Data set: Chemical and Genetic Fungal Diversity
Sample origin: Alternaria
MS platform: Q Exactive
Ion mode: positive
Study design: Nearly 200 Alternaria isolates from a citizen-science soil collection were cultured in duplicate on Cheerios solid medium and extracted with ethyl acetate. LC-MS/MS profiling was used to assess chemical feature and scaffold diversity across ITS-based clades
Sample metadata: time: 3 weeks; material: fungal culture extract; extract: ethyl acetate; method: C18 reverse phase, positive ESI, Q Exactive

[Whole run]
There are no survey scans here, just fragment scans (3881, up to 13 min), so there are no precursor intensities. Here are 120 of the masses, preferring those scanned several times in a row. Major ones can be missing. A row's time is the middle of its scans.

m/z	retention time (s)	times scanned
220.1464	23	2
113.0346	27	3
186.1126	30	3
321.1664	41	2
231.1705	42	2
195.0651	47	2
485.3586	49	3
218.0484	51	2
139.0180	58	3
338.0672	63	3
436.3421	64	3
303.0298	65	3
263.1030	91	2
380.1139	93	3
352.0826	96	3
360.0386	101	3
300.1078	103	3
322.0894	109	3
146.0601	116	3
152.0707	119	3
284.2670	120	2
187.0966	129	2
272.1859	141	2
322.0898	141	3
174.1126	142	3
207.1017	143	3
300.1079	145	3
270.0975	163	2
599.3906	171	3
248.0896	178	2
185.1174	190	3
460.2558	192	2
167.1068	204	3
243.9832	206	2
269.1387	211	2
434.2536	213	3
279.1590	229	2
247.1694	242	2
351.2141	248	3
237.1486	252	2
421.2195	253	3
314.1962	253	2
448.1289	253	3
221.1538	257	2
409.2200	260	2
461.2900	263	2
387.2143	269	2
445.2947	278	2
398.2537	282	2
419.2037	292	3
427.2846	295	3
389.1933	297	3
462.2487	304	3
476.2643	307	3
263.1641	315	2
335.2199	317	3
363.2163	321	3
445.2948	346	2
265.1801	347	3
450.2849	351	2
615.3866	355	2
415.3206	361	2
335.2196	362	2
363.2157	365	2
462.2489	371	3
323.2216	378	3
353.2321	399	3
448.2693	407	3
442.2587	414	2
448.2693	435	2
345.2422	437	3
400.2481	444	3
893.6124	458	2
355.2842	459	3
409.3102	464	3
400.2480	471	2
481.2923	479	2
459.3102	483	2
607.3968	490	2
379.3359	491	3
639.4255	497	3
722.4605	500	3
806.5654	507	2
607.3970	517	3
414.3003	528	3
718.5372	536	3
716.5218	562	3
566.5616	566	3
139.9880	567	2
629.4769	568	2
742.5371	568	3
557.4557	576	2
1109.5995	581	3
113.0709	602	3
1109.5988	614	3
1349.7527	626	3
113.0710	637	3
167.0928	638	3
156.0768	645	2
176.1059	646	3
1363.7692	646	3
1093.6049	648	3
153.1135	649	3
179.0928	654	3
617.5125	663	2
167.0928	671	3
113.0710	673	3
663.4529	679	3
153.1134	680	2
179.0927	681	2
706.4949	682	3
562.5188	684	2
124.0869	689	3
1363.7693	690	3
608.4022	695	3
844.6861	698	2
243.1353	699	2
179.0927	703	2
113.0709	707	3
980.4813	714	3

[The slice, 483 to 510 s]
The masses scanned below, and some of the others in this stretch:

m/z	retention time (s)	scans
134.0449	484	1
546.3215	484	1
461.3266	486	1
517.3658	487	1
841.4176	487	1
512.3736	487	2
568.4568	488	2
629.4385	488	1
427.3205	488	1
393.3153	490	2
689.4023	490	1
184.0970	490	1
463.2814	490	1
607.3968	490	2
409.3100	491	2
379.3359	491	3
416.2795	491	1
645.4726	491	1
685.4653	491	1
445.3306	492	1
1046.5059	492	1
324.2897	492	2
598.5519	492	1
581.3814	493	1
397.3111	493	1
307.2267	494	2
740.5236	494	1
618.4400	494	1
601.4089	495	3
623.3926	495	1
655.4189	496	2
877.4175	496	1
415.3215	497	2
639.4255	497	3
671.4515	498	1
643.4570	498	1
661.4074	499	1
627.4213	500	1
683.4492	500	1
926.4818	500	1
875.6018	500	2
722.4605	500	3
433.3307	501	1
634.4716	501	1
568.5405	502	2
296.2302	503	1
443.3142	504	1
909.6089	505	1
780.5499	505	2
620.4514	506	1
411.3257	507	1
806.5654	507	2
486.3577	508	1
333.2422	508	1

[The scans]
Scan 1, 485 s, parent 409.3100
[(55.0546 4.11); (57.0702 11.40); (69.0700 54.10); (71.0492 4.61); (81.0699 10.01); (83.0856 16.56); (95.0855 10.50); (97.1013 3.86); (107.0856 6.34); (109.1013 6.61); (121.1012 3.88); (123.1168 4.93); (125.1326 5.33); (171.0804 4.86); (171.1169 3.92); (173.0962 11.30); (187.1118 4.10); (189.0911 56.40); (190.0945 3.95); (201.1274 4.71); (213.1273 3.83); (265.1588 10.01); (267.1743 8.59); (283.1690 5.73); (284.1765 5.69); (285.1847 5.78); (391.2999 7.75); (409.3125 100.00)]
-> Ion formula C28H41O2+; adduct and structure open. Estimated probability 0.99.
Fragment ions:
  409.3125: precursor
  391.2999: C28H39O+ (H2O lost)
  285.1847: C19H25O2+ (C9H16 lost)
  284.1765: C19H24O2+•
  283.1690: C19H23O2+ (C9H18 lost)
  267.1743: C19H23O+ (C9H18O lost)
  265.1588: C19H21O+ (C9H20O lost)
  213.1273: C15H17O+ (C13H24O lost)
  201.1274: C14H17O+
  189.0911: C12H13O2+
  187.1118: C13H15O+
  173.0962: C12H13O+
  171.1169: C13H15+
  171.0804: C12H11O+
  125.1326: C9H17+
  123.1168: C9H15+
  109.1013: C8H13+
  107.0856: C8H11+
  97.1013: C7H13+
  95.0855: C7H11+
  83.0856: C6H11+
  81.0699: C6H9+
  71.0492: C4H7O+
  69.0700: C5H9+
  57.0702: C4H9+
  55.0546: C4H7+

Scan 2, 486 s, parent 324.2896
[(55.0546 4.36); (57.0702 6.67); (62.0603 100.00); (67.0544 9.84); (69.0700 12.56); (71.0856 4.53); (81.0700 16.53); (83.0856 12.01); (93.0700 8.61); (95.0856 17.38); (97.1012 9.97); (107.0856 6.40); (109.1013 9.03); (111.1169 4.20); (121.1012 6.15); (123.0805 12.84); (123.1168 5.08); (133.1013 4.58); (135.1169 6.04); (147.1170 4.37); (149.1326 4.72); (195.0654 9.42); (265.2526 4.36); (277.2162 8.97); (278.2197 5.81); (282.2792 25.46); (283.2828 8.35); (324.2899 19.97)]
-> Lipid: NAE 18:2 (C20H37NO2, [M+H]+).
Fragment ions:
  324.2899: precursor
  282.2792: C18H36NO+ (C2H2O lost)
  265.2526: C18H33O+ (C2H5NO lost)
  149.1326: C11H17+ (C9H21NO2 lost)
  147.1170: C11H15+
  135.1169: C10H15+ (C10H23NO2 lost)
  123.1168: C9H15+
  123.0805: C8H11O+
  111.1169: C8H15+
  109.1013: C8H13+
  107.0856: C8H11+
  97.1012: C7H13+
  95.0856: C7H11+
  93.0700: C7H9+
  83.0856: C6H11+
  81.0700: C6H9+
  71.0856: C5H11+
  69.0700: C5H9+
  67.0544: C5H7+
  62.0603: C2H8NO+
  57.0702: C4H9+
  55.0546: C4H7+

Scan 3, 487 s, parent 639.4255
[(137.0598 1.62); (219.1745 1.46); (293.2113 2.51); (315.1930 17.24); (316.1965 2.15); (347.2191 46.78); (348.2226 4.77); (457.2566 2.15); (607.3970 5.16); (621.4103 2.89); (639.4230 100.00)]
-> C37H60NaO7+; most likely C37H60O7 as [M+Na]+. No structure assigned. Estimated probability 0.82.
Fragment ions:
  639.4230: precursor
  607.3970: C36H56NaO6+ (CH4O lost)
  457.2566: C25H38NaO6+ (C12H22O lost)
  347.2191: C19H32NaO4+
  315.1930: C18H28NaO3+
  293.2113: C18H29O3+

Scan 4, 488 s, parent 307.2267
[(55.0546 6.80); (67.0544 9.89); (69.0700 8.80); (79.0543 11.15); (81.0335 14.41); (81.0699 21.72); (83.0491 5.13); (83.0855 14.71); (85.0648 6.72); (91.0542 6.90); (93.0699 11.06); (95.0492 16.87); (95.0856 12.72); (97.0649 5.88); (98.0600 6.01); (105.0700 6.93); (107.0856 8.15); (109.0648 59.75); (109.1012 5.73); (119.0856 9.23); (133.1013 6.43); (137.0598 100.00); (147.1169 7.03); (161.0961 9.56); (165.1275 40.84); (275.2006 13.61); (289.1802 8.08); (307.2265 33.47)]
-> Ion formula C19H31O3+; adduct and structure open. Estimated probability 1.00.
Fragment ions:
  307.2265: precursor
  275.2006: C18H27O2+ (CH4O lost)
  165.1275: C11H17O+ (C8H14O2 lost)
  161.0961: C11H13O+ (C8H18O2 lost)
  147.1169: C11H15+ (C8H16O3 lost)
  137.0598: C8H9O2+ (C11H22O lost)
  119.0856: C9H11+ (C10H20O3 lost)
  109.1012: C8H13+ (C11H18O3 lost)
  109.0648: C7H9O+ (C12H22O2 lost)
  107.0856: C8H11+
  105.0700: C8H9+
  97.0649: C6H9O+
  95.0856: C7H11+
  95.0492: C6H7O+
  93.0699: C7H9+
  91.0542: C7H7+
  85.0648: C5H9O+
  83.0855: C6H11+
  83.0491: C5H7O+
  81.0699: C6H9+
  81.0335: C5H5O+
  79.0543: C6H7+
  69.0700: C5H9+
  67.0544: C5H7+
  55.0546: C4H7+

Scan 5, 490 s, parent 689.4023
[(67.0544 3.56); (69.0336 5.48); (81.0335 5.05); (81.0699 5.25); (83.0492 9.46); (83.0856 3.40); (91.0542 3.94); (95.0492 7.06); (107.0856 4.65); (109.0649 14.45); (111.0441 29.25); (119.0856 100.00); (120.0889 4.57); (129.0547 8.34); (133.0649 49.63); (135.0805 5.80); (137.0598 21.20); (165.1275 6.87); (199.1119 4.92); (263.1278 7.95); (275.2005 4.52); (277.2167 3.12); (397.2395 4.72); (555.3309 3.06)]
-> By mass alone: 165.1275 C11H17O+, 135.0805 C9H11O+, 129.0547 C6H9O3+, 119.0856 C9H11+, 111.0441 C6H7O2+, 109.0649 C7H9O+, 95.0492 C6H7O+, 83.0492 C5H7O+, 81.0699 C6H9+, 81.0335 C5H5O+, 69.0336 C4H5O+. Ranked ion formulas (unconfirmed): C42H57O8+, score 0.12.

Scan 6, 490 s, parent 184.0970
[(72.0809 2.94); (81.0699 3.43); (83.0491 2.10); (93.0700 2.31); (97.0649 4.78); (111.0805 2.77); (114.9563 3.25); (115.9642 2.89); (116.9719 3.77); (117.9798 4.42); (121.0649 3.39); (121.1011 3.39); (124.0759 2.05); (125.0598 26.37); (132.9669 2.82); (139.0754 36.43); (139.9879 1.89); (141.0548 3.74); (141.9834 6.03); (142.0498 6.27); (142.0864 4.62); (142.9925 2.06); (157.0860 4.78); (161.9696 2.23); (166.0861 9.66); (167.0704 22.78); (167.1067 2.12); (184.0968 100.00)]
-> Ion formula C9H14NO3+; adduct and structure open. Estimated probability 0.99.
Fragment ions:
  184.0968: precursor
  167.0704: C9H11O3+ (NH3 lost)
  166.0861: C9H12NO2+ (H2O lost)
  157.0860: C8H13O3+ (HCN lost)
  142.0864: C7H12NO2+ (C2H2O lost)
  142.0498: C6H8NO3+ (C3H6 lost)
  141.0548: C7H9O3+ (C2H5N lost)
  139.0754: C8H11O2+ (CH3NO lost)
  125.0598: C7H9O2+ (C2H5NO lost)
  124.0759: C7H10NO+ (C2H4O2 lost)
  121.0649: C8H9O+ (CH5NO2 lost)
  111.0805: C7H11O+ (C2H3NO2 lost)
  97.0649: C6H9O+ (C3H5NO2 lost)
  93.0700: C7H9+ (C2H5NO3 lost)
  83.0491: C5H7O+ (C4H7NO2 lost)
  81.0699: C6H9+ (C3H5NO3 lost)
  72.0809: C4H10N+ (C5H4O3 lost)

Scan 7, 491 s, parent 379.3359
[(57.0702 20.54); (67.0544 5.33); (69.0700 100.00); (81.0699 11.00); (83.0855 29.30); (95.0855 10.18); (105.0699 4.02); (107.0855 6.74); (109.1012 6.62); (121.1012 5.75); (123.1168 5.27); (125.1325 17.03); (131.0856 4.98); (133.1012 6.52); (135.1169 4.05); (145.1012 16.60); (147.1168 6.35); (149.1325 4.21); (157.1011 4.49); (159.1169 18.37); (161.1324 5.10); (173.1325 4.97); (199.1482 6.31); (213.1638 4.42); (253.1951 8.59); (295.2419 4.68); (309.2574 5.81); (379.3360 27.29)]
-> Ion formula C28H43+; adduct and structure open. Estimated probability 1.00.
Ranked candidates:
  Ergosterol, CC(C)C(C)C=CC(C)C1CCC2C3=CC=C4CC(O)CCC4(C)C3CCC21C as [M+H-H2O]+: 0.26
  CC(C)C(C)C=CC(C)C1CCC2C3C(O)C=C4CC(O)CCC4(C)C3CCC12C as [M+H-2H2O]+: 0.08
  CC1=C(C=CC2=CCCC3(C)C2CCC3C(C)C=CC(C)C(C)C)CC(O)CC1 as [M+H-H2O]+: 0.04
  ergosta-7,22-diene-3beta,6beta-diol, CC(C)C(C)C=CC(C)C1CCC2C3=CC(O)C4CC(O)CCC4(C)C3CCC21C as [M+H-2H2O]+: 0.03
  not listed: 0.59
Fragment ions:
  379.3360: precursor
  309.2574: C23H33+ (C5H10 lost)
  295.2419: C22H31+ (C6H12 lost)
  253.1951: C19H25+ (C9H18 lost)
  213.1638: C16H21+ (C12H22 lost)
  199.1482: C15H19+ (C13H24 lost)
  173.1325: C13H17+
  161.1324: C12H17+
  159.1169: C12H15+
  157.1011: C12H13+
  149.1325: C11H17+
  147.1168: C11H15+
  145.1012: C11H13+
  135.1169: C10H15+
  131.0856: C10H11+
  125.1325: C9H17+
  123.1168: C9H15+
  109.1012: C8H13+
  107.0855: C8H11+
  105.0699: C8H9+
  95.0855: C7H11+
  83.0855: C6H11+
  81.0699: C6H9+
  69.0700: C5H9+
  67.0544: C5H7+
  57.0702: C4H9+

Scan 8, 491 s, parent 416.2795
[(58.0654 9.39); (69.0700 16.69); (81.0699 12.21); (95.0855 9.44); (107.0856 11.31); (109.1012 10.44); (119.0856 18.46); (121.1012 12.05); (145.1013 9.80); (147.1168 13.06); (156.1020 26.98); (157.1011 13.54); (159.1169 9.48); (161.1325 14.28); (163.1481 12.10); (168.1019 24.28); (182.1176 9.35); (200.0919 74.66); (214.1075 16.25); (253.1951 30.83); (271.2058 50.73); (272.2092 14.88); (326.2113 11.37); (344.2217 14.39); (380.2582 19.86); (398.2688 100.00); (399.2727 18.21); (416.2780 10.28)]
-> C25H38NO4+; most likely C25H37NO4 as [M+H]+. No structure assigned. Estimated probability 0.98.
Ranked candidates for C25H37NO4 [M+H]+:
  CC1CC(C)C2C(C=CC(C3(C)OC3C)C2C(=O)C2=C(O)C(C(C)C)N(C)C2=O)C1: 0.35
  not listed: 0.65
Fragment ions:
  416.2780: precursor
  398.2688: C25H36NO3+ (H2O lost)
  380.2582: C25H34NO2+ (2 H2O lost)
  344.2217: C21H30NO3+ (C4H8O lost)
  326.2113: C21H28NO2+ (C4H10O2 lost)
  271.2058: C19H27O+ (C6H11NO3 lost)
  253.1951: C19H25+ (C6H13NO4 lost)
  214.1075: C10H16NO4+
  200.0919: C9H14NO4+
  182.1176: C10H16NO2+
  168.1019: C9H14NO2+
  163.1481: C12H19+
  161.1325: C12H17+
  159.1169: C12H15+
  157.1011: C12H13+
  156.1020: C8H14NO2+
  147.1168: C11H15+
  145.1013: C11H13+
  119.0856: C9H11+
  109.1012: C8H13+
  107.0856: C8H11+
  95.0855: C7H11+
  81.0699: C6H9+
  69.0700: C5H9+
  58.0654: C3H8N+

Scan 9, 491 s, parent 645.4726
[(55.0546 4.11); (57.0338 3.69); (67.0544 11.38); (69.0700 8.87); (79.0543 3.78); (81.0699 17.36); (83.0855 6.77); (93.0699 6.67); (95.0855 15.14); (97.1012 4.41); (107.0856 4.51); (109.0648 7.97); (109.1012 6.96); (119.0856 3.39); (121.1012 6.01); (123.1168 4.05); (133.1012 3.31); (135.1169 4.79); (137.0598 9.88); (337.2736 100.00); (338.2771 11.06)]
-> Best ion formula, uncertain: C39H65O7+. Estimated probability 0.63.
Fragment ions:
  337.2736: C21H37O3+
  137.0598: C8H9O2+
  135.1169: C10H15+
  123.1168: C9H15+
  109.1012: C8H13+
  109.0648: C7H9O+
  107.0856: C8H11+
  97.1012: C7H13+
  95.0855: C7H11+
  93.0699: C7H9+
  83.0855: C6H11+
  81.0699: C6H9+
  69.0700: C5H9+
  67.0544: C5H7+
  55.0546: C4H7+

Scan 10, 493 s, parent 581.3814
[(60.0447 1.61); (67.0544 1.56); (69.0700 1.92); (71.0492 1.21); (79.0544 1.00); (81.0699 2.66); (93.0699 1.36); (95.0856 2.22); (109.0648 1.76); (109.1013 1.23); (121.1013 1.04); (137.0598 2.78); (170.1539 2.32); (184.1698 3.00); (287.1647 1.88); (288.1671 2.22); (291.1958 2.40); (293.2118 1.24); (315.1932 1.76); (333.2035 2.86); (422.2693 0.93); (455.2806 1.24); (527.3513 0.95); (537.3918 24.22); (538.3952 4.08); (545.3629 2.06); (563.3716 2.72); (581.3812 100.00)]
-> C34H54NaO6+; most likely C34H54O6 as [M+Na]+. No structure assigned. Estimated probability 0.96.
Fragment ions:
  581.3812: precursor
  563.3716: C34H52NaO5+ (H2O lost)
  537.3918: C33H54NaO4+ (CO2 lost)
  455.2806: C28H39O5+
  333.2035: C18H30NaO4+
  315.1932: C18H28NaO3+
  293.2118: C18H29O3+
  291.1958: C18H27O3+
  287.1647: C18H23O3+
  137.0598: C8H9O2+
  109.1013: C8H13+
  109.0648: C7H9O+
  95.0856: C7H11+
  93.0699: C7H9+
  81.0699: C6H9+
  79.0544: C6H7+
  71.0492: C4H7O+
  69.0700: C5H9+
  67.0544: C5H7+

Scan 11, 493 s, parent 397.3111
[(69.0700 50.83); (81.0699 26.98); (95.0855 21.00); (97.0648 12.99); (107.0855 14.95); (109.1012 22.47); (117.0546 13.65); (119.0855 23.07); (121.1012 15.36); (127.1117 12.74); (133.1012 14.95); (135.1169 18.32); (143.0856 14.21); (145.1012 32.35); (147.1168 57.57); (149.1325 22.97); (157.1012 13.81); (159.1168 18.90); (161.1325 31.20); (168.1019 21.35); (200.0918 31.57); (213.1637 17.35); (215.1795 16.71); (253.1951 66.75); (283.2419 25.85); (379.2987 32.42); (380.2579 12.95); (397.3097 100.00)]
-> Ion formula C27H41O2+; adduct and structure open. Estimated probability 1.00.
Fragment ions:
  397.3097: precursor
  379.2987: C27H39O+ (H2O lost)
  283.2419: C21H31+ (C6H10O2 lost)
  253.1951: C19H25+ (C8H16O2 lost)
  215.1795: C16H23+ (C11H18O2 lost)
  213.1637: C16H21+ (C11H20O2 lost)
  161.1325: C12H17+
  159.1168: C12H15+
  157.1012: C12H13+
  149.1325: C11H17+
  147.1168: C11H15+
  145.1012: C11H13+
  143.0856: C11H11+
  135.1169: C10H15+
  127.1117: C8H15O+
  119.0855: C9H11+
  109.1012: C8H13+
  107.0855: C8H11+
  97.0648: C6H9O+
  95.0855: C7H11+
  81.0699: C6H9+
  69.0700: C5H9+

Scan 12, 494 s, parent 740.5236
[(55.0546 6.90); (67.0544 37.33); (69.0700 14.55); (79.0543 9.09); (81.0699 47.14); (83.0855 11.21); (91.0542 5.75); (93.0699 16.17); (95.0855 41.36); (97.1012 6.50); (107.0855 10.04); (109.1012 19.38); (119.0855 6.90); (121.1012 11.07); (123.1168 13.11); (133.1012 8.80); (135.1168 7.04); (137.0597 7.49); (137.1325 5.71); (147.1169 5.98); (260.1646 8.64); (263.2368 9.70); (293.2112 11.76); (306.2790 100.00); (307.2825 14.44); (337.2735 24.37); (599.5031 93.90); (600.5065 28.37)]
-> PE 36:4, C41H74NO8P, [M+H]+; phosphatidylethanolamine by its class-specific fragments.
Fragment ions:
  599.5031: C39H67O4+ (C2H8NO4P lost)
  337.2735: C21H37O3+
  306.2790: C20H36NO+
  293.2112: C18H29O3+
  263.2368: C18H31O+
  260.1646: C16H22NO2+
  147.1169: C11H15+
  137.1325: C10H17+
  137.0597: C8H9O2+
  135.1168: C10H15+
  123.1168: C9H15+
  119.0855: C9H11+
  109.1012: C8H13+
  107.0855: C8H11+
  97.1012: C7H13+
  95.0855: C7H11+
  93.0699: C7H9+
  91.0542: C7H7+
  83.0855: C6H11+
  81.0699: C6H9+
  79.0543: C6H7+
  69.0700: C5H9+
  67.0544: C5H7+
  55.0546: C4H7+

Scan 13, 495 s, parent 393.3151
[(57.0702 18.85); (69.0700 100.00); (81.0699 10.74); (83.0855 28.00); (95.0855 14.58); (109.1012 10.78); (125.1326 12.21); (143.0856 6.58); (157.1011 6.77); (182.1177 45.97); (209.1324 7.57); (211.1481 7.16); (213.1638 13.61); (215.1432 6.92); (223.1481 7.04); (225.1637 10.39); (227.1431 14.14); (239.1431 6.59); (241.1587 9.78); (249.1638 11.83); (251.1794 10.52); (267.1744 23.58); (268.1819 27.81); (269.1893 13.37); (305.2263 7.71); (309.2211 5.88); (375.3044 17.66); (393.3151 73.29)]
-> Ion formula C28H41O+; adduct and structure open. Estimated probability 0.96.
Fragment ions:
  393.3151: precursor
  375.3044: C28H39+ (H2O lost)
  309.2211: C22H29O+ (C6H12 lost)
  305.2263: C23H29+ (C5H12O lost)
  269.1893: C19H25O+ (C9H16 lost)
  268.1819: C19H24O+•
  267.1744: C19H23O+ (C9H18 lost)
  251.1794: C19H23+ (C9H18O lost)
  249.1638: C19H21+ (C9H20O lost)
  241.1587: C17H21O+ (C11H20 lost)
  239.1431: C17H19O+ (C11H22 lost)
  227.1431: C16H19O+ (C12H22 lost)
  225.1637: C17H21+ (C11H20O lost)
  223.1481: C17H19+ (C11H22O lost)
  215.1432: C15H19O+ (C13H22 lost)
  213.1638: C16H21+ (C12H20O lost)
  211.1481: C16H19+ (C12H22O lost)
  209.1324: C16H17+ (C12H24O lost)
  157.1011: C12H13+
  143.0856: C11H11+
  125.1326: C9H17+
  109.1012: C8H13+
  95.0855: C7H11+
  83.0855: C6H11+
  81.0699: C6H9+
  69.0700: C5H9+
  57.0702: C4H9+

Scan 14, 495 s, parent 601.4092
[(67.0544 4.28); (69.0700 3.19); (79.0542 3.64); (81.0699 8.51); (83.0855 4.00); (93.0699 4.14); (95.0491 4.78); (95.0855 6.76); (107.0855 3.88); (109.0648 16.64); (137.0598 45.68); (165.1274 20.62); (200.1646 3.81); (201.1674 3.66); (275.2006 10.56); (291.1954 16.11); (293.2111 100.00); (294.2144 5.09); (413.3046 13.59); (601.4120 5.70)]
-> Best ion formula, uncertain: C36H57O7+. Estimated probability 0.56.
Fragment ions:
  601.4120: precursor
  413.3046: C27H41O3+ (C9H16O4 lost)
  293.2111: C18H29O3+
  291.1954: C18H27O3+
  275.2006: C18H27O2+
  165.1274: C11H17O+
  137.0598: C8H9O2+
  109.0648: C7H9O+
  95.0855: C7H11+
  95.0491: C6H7O+
  93.0699: C7H9+
  81.0699: C6H9+
  67.0544: C5H7+

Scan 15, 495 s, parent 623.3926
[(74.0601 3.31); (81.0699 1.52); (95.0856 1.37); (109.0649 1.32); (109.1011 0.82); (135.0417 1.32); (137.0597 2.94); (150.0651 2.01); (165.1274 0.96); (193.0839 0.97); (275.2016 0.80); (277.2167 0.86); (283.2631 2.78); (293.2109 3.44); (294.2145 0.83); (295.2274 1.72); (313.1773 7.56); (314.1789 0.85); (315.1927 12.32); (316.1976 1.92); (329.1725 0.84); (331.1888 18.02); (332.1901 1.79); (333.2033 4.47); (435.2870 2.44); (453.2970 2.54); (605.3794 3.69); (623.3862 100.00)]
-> By mass alone: 165.1274 C11H17O+, 109.0649 C7H9O+, 95.0856 C7H11+, 81.0699 C6H9+, 74.0601 C3H8NO+.

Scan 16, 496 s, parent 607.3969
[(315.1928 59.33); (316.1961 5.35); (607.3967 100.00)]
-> Ion formula C36H56NaO6+; adduct and structure open. This scan alone may not settle the call. Estimated probability 0.96.
Fragment ions:
  607.3967: precursor
  315.1928: C18H28NaO3+

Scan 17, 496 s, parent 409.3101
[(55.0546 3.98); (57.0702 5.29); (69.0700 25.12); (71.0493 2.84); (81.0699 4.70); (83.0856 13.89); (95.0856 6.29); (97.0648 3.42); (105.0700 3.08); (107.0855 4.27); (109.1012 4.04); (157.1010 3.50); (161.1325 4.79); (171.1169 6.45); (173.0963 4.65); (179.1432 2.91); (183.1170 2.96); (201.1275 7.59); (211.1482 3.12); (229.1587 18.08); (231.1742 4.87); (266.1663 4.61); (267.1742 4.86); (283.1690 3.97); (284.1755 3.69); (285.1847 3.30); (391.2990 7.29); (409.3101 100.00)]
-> Ion formula C28H41O2+; adduct and structure open. Estimated probability 0.94.
Fragment ions:
  409.3101: precursor
  391.2990: C28H39O+ (H2O lost)
  285.1847: C19H25O2+ (C9H16 lost)
  283.1690: C19H23O2+ (C9H18 lost)
  267.1742: C19H23O+ (C9H18O lost)
  266.1663: C19H22O+•
  231.1742: C16H23O+ (C12H18O lost)
  229.1587: C16H21O+ (C12H20O lost)
  211.1482: C16H19+ (C12H22O2 lost)
  201.1275: C14H17O+
  183.1170: C14H15+
  179.1432: C12H19O+
  173.0963: C12H13O+
  171.1169: C13H15+
  161.1325: C12H17+
  157.1010: C12H13+
  109.1012: C8H13+
  107.0855: C8H11+
  105.0700: C8H9+
  97.0648: C6H9O+
  95.0856: C7H11+
  83.0856: C6H11+
  81.0699: C6H9+
  71.0493: C4H7O+
  69.0700: C5H9+
  57.0702: C4H9+
  55.0546: C4H7+

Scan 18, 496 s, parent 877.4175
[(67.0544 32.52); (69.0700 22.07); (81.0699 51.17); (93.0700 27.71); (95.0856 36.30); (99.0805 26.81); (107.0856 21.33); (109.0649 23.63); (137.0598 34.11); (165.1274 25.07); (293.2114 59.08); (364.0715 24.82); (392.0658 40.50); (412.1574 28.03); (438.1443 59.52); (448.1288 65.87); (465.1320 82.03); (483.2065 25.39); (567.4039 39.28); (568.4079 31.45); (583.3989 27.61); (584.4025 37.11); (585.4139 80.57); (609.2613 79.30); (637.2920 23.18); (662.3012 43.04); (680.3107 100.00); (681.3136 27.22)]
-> By mass alone: 165.1274 C11H17O+, 109.0649 C7H9O+, 107.0856 C8H11+, 99.0805 C6H11O+, 95.0856 C7H11+, 93.0700 C7H9+, 81.0699 C6H9+, 69.0700 C5H9+, 67.0544 C5H7+.

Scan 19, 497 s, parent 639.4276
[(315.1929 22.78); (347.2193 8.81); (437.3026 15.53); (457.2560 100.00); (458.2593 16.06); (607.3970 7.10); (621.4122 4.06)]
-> Best ion formula, uncertain: C39H59O7+. This ion alone may not settle the call.

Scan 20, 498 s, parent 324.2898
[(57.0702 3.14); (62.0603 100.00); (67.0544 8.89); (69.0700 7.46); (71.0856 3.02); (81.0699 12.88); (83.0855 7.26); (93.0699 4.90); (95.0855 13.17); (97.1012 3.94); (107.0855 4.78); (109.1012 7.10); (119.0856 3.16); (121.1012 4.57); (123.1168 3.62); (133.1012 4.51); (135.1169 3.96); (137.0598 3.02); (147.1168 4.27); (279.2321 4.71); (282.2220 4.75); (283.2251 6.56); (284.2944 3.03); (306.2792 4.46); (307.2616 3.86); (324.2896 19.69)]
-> [M+H]+ of NAE 18:2, C20H37NO2. Estimated probability 0.96.
Fragment ions:
  324.2896: precursor
  306.2792: C20H36NO+ (H2O lost)
  279.2321: C18H31O2+ (C2H7N lost)
  147.1168: C11H15+
  109.1012: C8H13+
  107.0855: C8H11+
  95.0855: C7H11+
  93.0699: C7H9+
  83.0855: C6H11+
  81.0699: C6H9+
  69.0700: C5H9+
  67.0544: C5H7+
  62.0603: C2H8NO+

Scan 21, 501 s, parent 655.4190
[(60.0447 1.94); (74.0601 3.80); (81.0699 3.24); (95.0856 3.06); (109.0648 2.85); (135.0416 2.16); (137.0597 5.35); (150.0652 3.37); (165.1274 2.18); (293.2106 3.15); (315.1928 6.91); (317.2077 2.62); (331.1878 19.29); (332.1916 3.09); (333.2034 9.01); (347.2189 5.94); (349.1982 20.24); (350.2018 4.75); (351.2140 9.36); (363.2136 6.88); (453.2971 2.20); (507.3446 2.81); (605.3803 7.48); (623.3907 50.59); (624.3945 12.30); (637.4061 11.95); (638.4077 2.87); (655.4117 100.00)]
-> By mass alone: 109.0648 C7H9O+, 95.0856 C7H11+, 81.0699 C6H9+, 74.0601 C3H8NO+. Ranked ion formulas (unconfirmed): C37H60NaO8+, score 0.46.

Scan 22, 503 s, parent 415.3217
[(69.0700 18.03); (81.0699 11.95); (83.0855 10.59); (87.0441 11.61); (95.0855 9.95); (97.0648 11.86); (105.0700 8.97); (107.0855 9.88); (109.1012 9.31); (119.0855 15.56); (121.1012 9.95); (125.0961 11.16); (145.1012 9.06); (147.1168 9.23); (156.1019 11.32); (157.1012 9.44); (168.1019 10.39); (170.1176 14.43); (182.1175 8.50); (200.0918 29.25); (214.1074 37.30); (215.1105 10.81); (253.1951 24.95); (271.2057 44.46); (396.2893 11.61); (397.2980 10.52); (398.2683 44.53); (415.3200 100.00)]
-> Tentatively diosgenin, CC1CCC2(OC1)OC1CC3C4CC=C5CC(O)CCC5(C)C4CCC3(C)C1C2C (C27H42O3, [M+H]+). Estimated probability 0.51.
Ranked candidates for C27H42O3 [M+H]+:
  diosgenin, CC1CCC2(OC1)OC1CC3C4CC=C5CC(O)CCC5(C)C4CCC3(C)C1C2C: 0.51
  CC1CCC2(OC1)OC1CC3C4CC(O)C5CC=CCC5(C)C4CCC3(C)C1C2C: 0.05
  Pseudodiosgenin, CC1=C(CCC(C)CO)OC2CC3C4CC=C5CC(O)CCC5(C)C4CCC3(C)C12: 0.04
  not listed: 0.40
Fragment ions:
  415.3200: precursor
  271.2057: C19H27O+ (C8H16O2 lost)
  253.1951: C19H25+ (C8H18O3 lost)
  157.1012: C12H13+
  147.1168: C11H15+
  145.1012: C11H13+
  125.0961: C8H13O+
  119.0855: C9H11+
  109.1012: C8H13+
  107.0855: C8H11+
  105.0700: C8H9+
  97.0648: C6H9O+
  95.0855: C7H11+
  87.0441: C4H7O2+
  83.0855: C6H11+
  81.0699: C6H9+
  69.0700: C5H9+

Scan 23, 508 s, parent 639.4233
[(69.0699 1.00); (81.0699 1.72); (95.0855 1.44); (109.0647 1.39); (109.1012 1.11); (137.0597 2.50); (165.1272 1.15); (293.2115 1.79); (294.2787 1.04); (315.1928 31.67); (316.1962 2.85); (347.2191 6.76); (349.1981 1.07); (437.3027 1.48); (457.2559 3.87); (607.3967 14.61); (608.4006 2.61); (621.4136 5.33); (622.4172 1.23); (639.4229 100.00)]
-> C37H60NaO7+; most likely C37H60O7 as [M+Na]+. No structure assigned. Estimated probability 0.95.
Fragment ions:
  639.4229: precursor
  621.4136: C37H58NaO6+ (H2O lost)
  607.3967: C36H56NaO6+ (CH4O lost)
  457.2559: C25H38NaO6+ (C12H22O lost)
  437.3027: C27H42NaO3+
  347.2191: C19H32NaO4+
  315.1928: C18H28NaO3+
  293.2115: C18H29O3+
  137.0597: C8H9O2+
  109.0647: C7H9O+
  95.0855: C7H11+
  81.0699: C6H9+

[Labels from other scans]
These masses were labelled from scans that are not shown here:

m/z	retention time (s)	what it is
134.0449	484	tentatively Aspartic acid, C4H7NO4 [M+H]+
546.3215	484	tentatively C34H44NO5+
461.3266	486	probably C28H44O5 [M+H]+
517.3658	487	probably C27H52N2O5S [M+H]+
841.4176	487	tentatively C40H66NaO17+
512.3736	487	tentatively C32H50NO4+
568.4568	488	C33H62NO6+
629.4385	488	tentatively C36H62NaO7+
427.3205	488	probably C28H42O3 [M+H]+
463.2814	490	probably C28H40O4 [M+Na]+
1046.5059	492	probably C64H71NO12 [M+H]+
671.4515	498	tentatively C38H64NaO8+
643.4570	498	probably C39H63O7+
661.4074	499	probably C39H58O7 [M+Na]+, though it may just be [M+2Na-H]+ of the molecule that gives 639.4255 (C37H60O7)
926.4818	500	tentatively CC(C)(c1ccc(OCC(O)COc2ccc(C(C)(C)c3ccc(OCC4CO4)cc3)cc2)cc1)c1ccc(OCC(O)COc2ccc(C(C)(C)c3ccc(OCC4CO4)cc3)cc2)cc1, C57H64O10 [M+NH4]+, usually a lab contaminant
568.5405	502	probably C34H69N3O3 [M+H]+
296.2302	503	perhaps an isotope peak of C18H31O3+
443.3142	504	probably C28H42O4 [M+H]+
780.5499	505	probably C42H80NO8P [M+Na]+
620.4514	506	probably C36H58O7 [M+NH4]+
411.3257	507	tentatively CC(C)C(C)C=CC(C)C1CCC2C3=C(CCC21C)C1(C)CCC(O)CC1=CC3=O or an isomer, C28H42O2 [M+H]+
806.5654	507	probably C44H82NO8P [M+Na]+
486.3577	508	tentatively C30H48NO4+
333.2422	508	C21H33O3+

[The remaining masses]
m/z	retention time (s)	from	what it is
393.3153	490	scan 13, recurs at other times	C28H41O+ (perhaps background, or a peak's tail)
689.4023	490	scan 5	unknown
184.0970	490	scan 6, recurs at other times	C9H14NO3+ (perhaps background, or a peak's tail)
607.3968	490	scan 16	probably C36H56NaO6+
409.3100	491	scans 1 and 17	C28H41O2+
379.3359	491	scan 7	C28H43+
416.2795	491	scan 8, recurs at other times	probably C25H37NO4 [M+H]+ (perhaps background, or a peak's tail)
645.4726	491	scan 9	tentatively C39H65O7+
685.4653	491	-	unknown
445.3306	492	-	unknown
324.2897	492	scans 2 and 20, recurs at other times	NAE 18:2, C20H37NO2 [M+H]+ (perhaps background, or a peak's tail)
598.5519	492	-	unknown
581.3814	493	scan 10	probably C34H54O6 [M+Na]+
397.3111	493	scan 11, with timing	probably [M+H-H2O]+ of the molecule that gives 415.3215 (tentatively diosgenin)
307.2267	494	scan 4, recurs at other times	C19H31O3+ (perhaps background, or a peak's tail)
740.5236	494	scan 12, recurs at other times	PE 36:4, C41H74NO8P [M+H]+ (perhaps background, or a peak's tail)
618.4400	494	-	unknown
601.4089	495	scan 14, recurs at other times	tentatively C36H57O7+ (perhaps background, or a peak's tail)
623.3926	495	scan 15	unknown
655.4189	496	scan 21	unknown
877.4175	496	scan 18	unknown
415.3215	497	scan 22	tentatively diosgenin, C27H42O3 [M+H]+
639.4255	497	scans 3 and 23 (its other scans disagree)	probably C37H60O7 [M+Na]+
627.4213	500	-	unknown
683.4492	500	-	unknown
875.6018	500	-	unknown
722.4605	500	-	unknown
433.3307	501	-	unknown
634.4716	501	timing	probably [M+NH4]+ of the molecule that gives 639.4255 (C37H60O7)
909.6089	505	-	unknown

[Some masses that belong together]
- At 497 s, 2 masses probably come from one molecule, tentatively diosgenin (C27H42O3): 415.3215 [M+H]+ and 397.3111 [M+H-H2O]+.
- At 497 s, 2 masses probably come from one molecule, C37H60O7: 639.4255 [M+Na]+ and 634.4716 [M+NH4]+.